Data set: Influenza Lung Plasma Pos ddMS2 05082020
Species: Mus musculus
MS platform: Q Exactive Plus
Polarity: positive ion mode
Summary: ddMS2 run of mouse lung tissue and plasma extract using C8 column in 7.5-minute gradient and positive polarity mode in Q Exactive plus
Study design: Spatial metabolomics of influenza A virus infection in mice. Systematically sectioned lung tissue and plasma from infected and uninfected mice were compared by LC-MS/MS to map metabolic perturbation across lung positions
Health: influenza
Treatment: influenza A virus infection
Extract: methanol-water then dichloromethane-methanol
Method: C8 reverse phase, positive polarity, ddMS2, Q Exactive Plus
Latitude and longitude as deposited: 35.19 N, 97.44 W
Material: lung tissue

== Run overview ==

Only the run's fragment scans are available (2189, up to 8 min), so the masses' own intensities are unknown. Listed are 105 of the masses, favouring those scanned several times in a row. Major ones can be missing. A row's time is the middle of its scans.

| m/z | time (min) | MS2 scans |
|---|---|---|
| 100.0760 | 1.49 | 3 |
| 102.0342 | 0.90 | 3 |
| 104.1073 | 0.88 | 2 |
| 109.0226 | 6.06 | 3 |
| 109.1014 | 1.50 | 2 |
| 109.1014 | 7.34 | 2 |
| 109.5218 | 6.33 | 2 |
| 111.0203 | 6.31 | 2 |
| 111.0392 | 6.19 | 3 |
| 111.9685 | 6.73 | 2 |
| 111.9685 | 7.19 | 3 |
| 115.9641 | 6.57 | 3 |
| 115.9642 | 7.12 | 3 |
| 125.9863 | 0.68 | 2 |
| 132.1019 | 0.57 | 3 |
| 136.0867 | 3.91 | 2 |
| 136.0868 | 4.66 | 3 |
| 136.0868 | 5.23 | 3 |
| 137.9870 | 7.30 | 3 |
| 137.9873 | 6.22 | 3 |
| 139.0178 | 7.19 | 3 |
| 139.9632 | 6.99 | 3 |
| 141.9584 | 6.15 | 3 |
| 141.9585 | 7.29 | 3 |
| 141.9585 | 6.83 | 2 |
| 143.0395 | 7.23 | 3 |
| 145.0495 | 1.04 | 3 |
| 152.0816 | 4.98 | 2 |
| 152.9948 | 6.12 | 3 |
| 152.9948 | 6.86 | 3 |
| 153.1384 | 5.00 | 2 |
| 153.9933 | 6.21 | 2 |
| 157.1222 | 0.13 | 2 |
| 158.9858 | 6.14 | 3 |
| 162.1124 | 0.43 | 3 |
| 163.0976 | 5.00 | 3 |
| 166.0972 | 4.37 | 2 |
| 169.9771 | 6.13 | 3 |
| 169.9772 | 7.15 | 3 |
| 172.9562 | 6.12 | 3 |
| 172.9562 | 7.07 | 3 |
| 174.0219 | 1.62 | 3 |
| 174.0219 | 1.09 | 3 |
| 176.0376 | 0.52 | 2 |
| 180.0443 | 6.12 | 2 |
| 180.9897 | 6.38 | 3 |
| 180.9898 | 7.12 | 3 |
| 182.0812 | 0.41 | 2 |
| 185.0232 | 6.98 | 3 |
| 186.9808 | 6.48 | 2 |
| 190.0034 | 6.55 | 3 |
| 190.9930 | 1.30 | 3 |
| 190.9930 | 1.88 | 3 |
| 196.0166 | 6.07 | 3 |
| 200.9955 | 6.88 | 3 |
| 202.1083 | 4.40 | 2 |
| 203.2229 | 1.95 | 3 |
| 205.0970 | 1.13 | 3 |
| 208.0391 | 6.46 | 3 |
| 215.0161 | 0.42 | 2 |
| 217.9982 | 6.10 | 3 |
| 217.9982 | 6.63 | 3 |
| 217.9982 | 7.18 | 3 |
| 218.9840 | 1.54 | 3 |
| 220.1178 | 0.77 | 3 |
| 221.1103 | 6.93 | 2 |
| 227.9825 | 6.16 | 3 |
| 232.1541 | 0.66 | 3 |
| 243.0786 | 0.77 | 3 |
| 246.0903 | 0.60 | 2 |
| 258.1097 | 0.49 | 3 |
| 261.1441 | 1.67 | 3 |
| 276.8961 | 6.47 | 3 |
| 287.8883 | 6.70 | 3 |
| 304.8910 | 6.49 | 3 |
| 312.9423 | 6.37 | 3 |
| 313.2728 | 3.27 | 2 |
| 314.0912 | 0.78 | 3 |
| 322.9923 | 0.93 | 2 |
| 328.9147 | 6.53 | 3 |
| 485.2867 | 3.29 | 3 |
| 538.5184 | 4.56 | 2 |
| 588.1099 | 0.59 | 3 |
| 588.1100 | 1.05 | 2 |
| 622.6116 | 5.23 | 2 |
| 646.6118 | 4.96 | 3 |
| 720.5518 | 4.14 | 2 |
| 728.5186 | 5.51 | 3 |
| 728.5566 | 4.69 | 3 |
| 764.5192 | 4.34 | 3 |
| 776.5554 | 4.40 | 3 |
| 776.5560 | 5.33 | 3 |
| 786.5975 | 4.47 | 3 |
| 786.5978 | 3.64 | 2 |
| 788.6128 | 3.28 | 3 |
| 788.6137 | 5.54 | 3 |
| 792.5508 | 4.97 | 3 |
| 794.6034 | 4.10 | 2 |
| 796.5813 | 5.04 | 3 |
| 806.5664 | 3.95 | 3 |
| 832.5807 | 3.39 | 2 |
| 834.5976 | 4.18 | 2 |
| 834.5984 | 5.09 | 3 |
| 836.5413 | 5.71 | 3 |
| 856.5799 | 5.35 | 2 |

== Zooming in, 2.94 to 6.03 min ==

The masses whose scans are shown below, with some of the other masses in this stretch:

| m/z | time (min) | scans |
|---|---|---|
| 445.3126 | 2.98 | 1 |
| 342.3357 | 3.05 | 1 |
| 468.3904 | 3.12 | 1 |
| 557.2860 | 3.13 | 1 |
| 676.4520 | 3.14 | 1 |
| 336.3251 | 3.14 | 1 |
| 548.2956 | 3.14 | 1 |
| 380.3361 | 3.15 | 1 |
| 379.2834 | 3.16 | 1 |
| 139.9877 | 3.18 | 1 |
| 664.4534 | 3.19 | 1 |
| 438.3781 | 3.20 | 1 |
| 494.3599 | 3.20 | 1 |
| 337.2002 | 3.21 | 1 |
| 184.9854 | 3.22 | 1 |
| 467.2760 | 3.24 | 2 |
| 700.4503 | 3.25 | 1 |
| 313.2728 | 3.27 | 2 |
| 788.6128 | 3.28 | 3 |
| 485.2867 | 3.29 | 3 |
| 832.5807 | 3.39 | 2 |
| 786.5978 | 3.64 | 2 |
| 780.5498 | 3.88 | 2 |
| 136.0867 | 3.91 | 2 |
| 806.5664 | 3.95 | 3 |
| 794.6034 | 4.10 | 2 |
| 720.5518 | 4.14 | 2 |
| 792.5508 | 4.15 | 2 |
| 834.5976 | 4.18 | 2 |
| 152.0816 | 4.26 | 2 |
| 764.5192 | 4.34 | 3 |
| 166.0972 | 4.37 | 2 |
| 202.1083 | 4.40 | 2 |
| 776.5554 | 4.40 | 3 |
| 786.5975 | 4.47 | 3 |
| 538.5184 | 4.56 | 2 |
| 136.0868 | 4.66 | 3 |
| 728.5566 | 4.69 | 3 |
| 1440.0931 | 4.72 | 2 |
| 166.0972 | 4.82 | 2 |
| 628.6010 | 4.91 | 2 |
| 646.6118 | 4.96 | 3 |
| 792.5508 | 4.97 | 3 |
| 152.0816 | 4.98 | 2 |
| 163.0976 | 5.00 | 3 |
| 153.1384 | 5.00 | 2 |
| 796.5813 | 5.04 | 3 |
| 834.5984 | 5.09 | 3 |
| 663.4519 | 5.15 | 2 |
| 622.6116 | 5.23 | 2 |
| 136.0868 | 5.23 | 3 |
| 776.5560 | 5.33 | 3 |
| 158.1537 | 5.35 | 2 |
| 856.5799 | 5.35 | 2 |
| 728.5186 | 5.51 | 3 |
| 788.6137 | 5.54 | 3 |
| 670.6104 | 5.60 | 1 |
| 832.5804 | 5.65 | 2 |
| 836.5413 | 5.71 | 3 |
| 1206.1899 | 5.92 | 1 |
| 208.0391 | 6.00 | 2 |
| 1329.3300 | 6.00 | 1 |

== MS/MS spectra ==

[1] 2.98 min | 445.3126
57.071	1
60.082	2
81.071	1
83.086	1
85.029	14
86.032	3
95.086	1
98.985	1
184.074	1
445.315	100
C22H46NaO7+; most likely C22H46O7 as [M+Na]+. No structure assigned. Another ion of the same compound would help confirm this. Estimated probability 0.82.

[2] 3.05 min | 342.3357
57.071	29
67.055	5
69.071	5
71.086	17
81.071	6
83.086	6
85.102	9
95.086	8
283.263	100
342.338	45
Neutral losses: C3H9N to 283.263. [M]+ of C21H44NO2; probably hexadecanoylcholine, CCCCCCCCCCCCCCCC(=O)OCC[N+](C)(C)C or a near isomer. Estimated probability 0.70. Likely class: Organonitrogen compounds.

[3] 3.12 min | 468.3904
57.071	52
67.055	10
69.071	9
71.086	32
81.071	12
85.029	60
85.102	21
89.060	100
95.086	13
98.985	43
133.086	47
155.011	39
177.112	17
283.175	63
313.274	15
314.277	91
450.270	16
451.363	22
[M+NH4]+ of C24H50O7; probably Hexaethylene glycol monododecyl ether, CCCCCCCCCCCCOCCOCCOCCOCCOCCOCCO or a near isomer. Estimated probability 0.70.

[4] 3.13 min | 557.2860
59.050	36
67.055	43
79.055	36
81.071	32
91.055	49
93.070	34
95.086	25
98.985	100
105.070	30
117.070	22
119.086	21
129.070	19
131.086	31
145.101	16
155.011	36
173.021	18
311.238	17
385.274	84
Tentatively the lipid LPG 22:6 (C28H45O9P, [M+H]+). Estimated probability 0.62.

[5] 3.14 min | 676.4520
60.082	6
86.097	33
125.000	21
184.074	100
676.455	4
Ion formula probably C35H67NO9P+.

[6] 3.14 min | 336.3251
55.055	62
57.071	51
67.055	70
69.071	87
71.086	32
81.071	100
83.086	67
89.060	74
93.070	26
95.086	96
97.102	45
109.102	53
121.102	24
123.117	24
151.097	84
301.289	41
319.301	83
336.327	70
Neutral losses: NH3 to 319.301, H2O + NH3 to 301.289. Tentatively the lipid FA 22:2 amide (C22H41NO, [M+H]+). Estimated probability 0.61.

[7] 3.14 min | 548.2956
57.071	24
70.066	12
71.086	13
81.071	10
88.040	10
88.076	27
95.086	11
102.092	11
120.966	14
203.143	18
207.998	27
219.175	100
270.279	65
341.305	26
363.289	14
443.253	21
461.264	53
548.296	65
Tentatively the lipid LPS 18:0 (C24H48NO9P, [M+Na]+). Estimated probability 0.68.

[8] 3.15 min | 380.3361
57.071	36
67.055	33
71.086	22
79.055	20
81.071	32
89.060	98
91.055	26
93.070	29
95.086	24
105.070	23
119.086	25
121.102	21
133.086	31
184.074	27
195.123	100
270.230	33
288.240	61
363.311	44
Neutral losses: NH3 to 363.311. Tentatively 3,6,9,12-Tetraoxatetracosan-1-ol, CCCCCCCCCCCCOCCOCCOCCOCCO or a related isomer (C20H42O5, [M+NH4]+). Estimated probability 0.68. Likely class: Organooxygen compounds.

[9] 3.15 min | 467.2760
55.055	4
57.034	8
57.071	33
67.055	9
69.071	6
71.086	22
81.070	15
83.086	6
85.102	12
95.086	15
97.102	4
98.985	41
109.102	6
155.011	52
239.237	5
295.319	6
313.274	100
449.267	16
Neutral losses: H2O to 449.267. Ion formula probably C22H44O8P+. Estimated probability 0.68. Likely class: Glycerophospholipids.

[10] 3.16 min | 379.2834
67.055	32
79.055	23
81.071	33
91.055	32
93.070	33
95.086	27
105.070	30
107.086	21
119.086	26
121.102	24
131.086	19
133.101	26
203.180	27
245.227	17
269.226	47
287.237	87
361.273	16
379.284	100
The ion is C23H39O4+. Estimated probability 1.00. Likely class: Glycerolipids.

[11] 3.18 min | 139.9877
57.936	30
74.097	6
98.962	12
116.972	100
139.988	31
Likely inorganic or metal-containing ion. A better scan would help confirm this. Estimated probability 0.78.

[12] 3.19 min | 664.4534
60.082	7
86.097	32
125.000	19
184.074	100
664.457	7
Likely the lipid PC 26:1;O (C34H66NO9P, [M+H]+). Estimated probability 0.78.

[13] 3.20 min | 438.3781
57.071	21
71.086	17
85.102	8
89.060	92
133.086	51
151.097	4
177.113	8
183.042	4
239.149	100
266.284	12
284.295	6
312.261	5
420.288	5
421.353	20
C23H52NO6+; most likely C23H48O6 as [M+NH4]+. No structure assigned. Estimated probability 0.86.
Candidates for C23H48O6 [M+NH4]+, with the chance of each: 2-[2-[2-[2-(2-tridecoxyethoxy)ethoxy]ethoxy]ethoxy]ethanol, CCCCCCCCCCCCCOCCOCCOCCOCCOCCO (20%); CCCCCCCCCCCC(C)OCCOCCOCCOCCOCCO (in silico) (11%); none of these (69%)

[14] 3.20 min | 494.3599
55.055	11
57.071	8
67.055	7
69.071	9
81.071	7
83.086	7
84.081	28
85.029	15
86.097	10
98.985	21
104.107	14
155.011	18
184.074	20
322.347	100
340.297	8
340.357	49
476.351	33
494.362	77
Neutral losses: H2O to 476.351. Likely the lipid LPE O-20:1 (C25H52NO6P, [M+H]+). A better scan would help confirm this. Estimated probability 0.77.

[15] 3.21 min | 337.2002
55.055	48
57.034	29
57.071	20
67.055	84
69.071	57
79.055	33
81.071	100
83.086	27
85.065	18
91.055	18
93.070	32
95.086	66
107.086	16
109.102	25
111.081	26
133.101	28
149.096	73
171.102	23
C19H29O5+; most likely C19H28O5 as [M+H]+. No structure assigned. Estimated probability 0.90.

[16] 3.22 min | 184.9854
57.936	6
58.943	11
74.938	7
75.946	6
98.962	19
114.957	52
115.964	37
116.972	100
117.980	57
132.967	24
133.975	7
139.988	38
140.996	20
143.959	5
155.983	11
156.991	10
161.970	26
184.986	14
Likely inorganic or metal-containing ion. Estimated probability 0.80.

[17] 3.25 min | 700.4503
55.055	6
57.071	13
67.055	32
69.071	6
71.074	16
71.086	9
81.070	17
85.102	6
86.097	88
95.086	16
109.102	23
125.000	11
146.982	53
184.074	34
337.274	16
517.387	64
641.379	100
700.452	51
Neutral losses: C3H9N to 641.379. Likely the lipid PC 27:1;O (C35H68NO9P, [M+Na]+). Estimated probability 0.74.

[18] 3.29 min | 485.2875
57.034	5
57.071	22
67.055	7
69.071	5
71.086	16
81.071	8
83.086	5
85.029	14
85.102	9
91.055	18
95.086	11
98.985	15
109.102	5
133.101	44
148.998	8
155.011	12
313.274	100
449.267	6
Tentatively the lipid LPG 16:0 (C22H45O9P, [M+H]+). Estimated probability 0.57.

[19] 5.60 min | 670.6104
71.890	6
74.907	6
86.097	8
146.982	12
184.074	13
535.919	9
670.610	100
Likely inorganic or metal-containing ion. Estimated probability 0.65.

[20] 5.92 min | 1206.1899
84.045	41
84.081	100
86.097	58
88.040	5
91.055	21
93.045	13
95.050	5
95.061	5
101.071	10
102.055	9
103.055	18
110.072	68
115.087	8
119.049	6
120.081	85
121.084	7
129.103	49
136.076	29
Low-mass fragments fit 120.081 C8H10N+, 110.072 C5H8N3+, 86.097 C5H12N+, 84.081 C5H10N+, 84.045 C4H6NO+. Often a marker: 120.081 (phenylalanine immonium), 110.072 (histidine immonium), 86.097 (leucine or isoleucine immonium); isomers are possible. No confident formula. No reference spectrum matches.

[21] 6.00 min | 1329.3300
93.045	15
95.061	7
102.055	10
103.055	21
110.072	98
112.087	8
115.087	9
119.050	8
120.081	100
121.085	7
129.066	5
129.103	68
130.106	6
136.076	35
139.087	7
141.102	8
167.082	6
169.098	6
Low-mass fragments fit 136.076 C8H10NO+, 120.081 C8H10N+, 110.072 C5H8N3+, 103.055 C8H7+, 93.045 C5H5N2+. Often a marker: 136.076 (tyrosine immonium), 120.081 (phenylalanine immonium), 110.072 (histidine immonium); isomers are possible. No confident formula. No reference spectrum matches.

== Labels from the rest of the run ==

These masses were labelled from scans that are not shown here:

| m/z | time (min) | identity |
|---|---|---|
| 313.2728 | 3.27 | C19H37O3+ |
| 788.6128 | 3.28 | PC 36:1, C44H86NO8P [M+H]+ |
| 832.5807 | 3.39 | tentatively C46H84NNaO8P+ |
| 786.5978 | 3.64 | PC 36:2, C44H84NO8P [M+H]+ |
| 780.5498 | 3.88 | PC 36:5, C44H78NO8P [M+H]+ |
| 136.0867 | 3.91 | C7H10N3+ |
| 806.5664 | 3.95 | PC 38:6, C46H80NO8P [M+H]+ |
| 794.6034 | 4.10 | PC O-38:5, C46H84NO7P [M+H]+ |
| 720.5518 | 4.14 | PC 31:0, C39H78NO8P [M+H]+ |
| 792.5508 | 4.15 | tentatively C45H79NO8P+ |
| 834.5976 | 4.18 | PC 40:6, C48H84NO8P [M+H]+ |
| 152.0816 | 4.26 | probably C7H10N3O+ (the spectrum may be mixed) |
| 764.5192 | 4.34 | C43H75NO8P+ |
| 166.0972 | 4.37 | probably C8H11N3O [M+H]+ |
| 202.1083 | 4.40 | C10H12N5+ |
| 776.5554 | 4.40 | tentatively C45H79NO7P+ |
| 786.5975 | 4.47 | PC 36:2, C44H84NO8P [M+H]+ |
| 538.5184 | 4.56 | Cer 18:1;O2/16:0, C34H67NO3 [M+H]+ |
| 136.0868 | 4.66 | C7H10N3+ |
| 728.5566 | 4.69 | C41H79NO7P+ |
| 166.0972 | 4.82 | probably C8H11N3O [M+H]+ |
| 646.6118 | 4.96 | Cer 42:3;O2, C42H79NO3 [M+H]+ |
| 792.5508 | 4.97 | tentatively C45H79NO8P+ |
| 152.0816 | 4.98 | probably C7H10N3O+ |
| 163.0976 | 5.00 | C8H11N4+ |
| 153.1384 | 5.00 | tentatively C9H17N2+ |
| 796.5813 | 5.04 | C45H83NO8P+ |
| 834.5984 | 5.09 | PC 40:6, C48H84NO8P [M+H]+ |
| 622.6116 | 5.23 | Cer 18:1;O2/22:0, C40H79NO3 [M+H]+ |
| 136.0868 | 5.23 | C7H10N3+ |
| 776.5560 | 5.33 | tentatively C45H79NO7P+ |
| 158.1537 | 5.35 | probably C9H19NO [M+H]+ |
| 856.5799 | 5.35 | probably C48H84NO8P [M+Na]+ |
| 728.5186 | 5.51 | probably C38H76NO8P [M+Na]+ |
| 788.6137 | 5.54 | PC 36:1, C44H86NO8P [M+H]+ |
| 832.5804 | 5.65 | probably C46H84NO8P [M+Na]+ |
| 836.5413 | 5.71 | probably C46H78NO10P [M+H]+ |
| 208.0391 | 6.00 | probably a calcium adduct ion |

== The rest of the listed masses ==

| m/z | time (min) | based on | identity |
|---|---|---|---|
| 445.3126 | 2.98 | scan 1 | probably C22H46O7 [M+Na]+ |
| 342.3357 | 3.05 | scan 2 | likely hexadecanoylcholine or an isomer, C21H44NO2 [M]+ |
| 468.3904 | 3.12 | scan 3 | likely Hexaethylene glycol monododecyl ether or an isomer, C24H50O7 [M+NH4]+, usually a lab contaminant |
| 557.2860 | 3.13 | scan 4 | tentatively LPG 22:6, C28H45O9P [M+H]+ |
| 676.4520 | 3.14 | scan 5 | tentatively C35H67NO9P+ |
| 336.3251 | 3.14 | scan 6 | tentatively FA 22:2 amide, C22H41NO [M+H]+, usually a lab contaminant |
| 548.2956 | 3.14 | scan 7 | tentatively LPS 18:0, C24H48NO9P [M+Na]+ |
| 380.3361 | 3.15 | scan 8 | tentatively 3,6,9,12-Tetraoxatetracosan-1-ol or an isomer, C20H42O5 [M+NH4]+, usually a lab contaminant |
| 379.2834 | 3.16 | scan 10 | C23H39O4+ |
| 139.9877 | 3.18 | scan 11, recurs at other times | probably an inorganic or metal-containing ion (perhaps background, or a peak's tail) |
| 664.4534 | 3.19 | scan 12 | likely PC 26:1;O, C34H66NO9P [M+H]+ |
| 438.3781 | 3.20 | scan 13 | probably C23H48O6 [M+NH4]+ |
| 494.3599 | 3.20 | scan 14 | likely LPE O-20:1, C25H52NO6P [M+H]+ |
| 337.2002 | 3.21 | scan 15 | probably C19H28O5 [M+H]+ |
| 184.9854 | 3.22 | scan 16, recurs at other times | probably an inorganic or metal-containing ion (perhaps background, or a peak's tail) |
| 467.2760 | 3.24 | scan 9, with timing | probably [M+H-H2O]+ of the molecule that gives 485.2867 (tentatively LPG 16:0) |
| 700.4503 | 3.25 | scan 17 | likely PC 27:1;O, C35H68NO9P [M+Na]+ |
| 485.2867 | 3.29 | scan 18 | tentatively LPG 16:0, C22H45O9P [M+H]+ |
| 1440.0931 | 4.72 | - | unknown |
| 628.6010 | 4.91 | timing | probably [M+H-H2O]+ of the molecule that gives 646.6118 (Cer 42:3;O2) |
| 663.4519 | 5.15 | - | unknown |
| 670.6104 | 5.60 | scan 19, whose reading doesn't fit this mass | unknown |
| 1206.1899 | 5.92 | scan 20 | unknown |
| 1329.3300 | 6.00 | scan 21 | unknown |

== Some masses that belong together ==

- At 3.29 min, 2 masses probably come from one molecule, tentatively LPG 16:0 (C22H45O9P): 485.2867 [M+H]+ and 467.2760 [M+H-H2O]+.
- At 4.96 min, 2 masses probably come from one molecule, Cer 42:3;O2 (C42H79NO3): 646.6118 [M+H]+ and 628.6010 [M+H-H2O]+.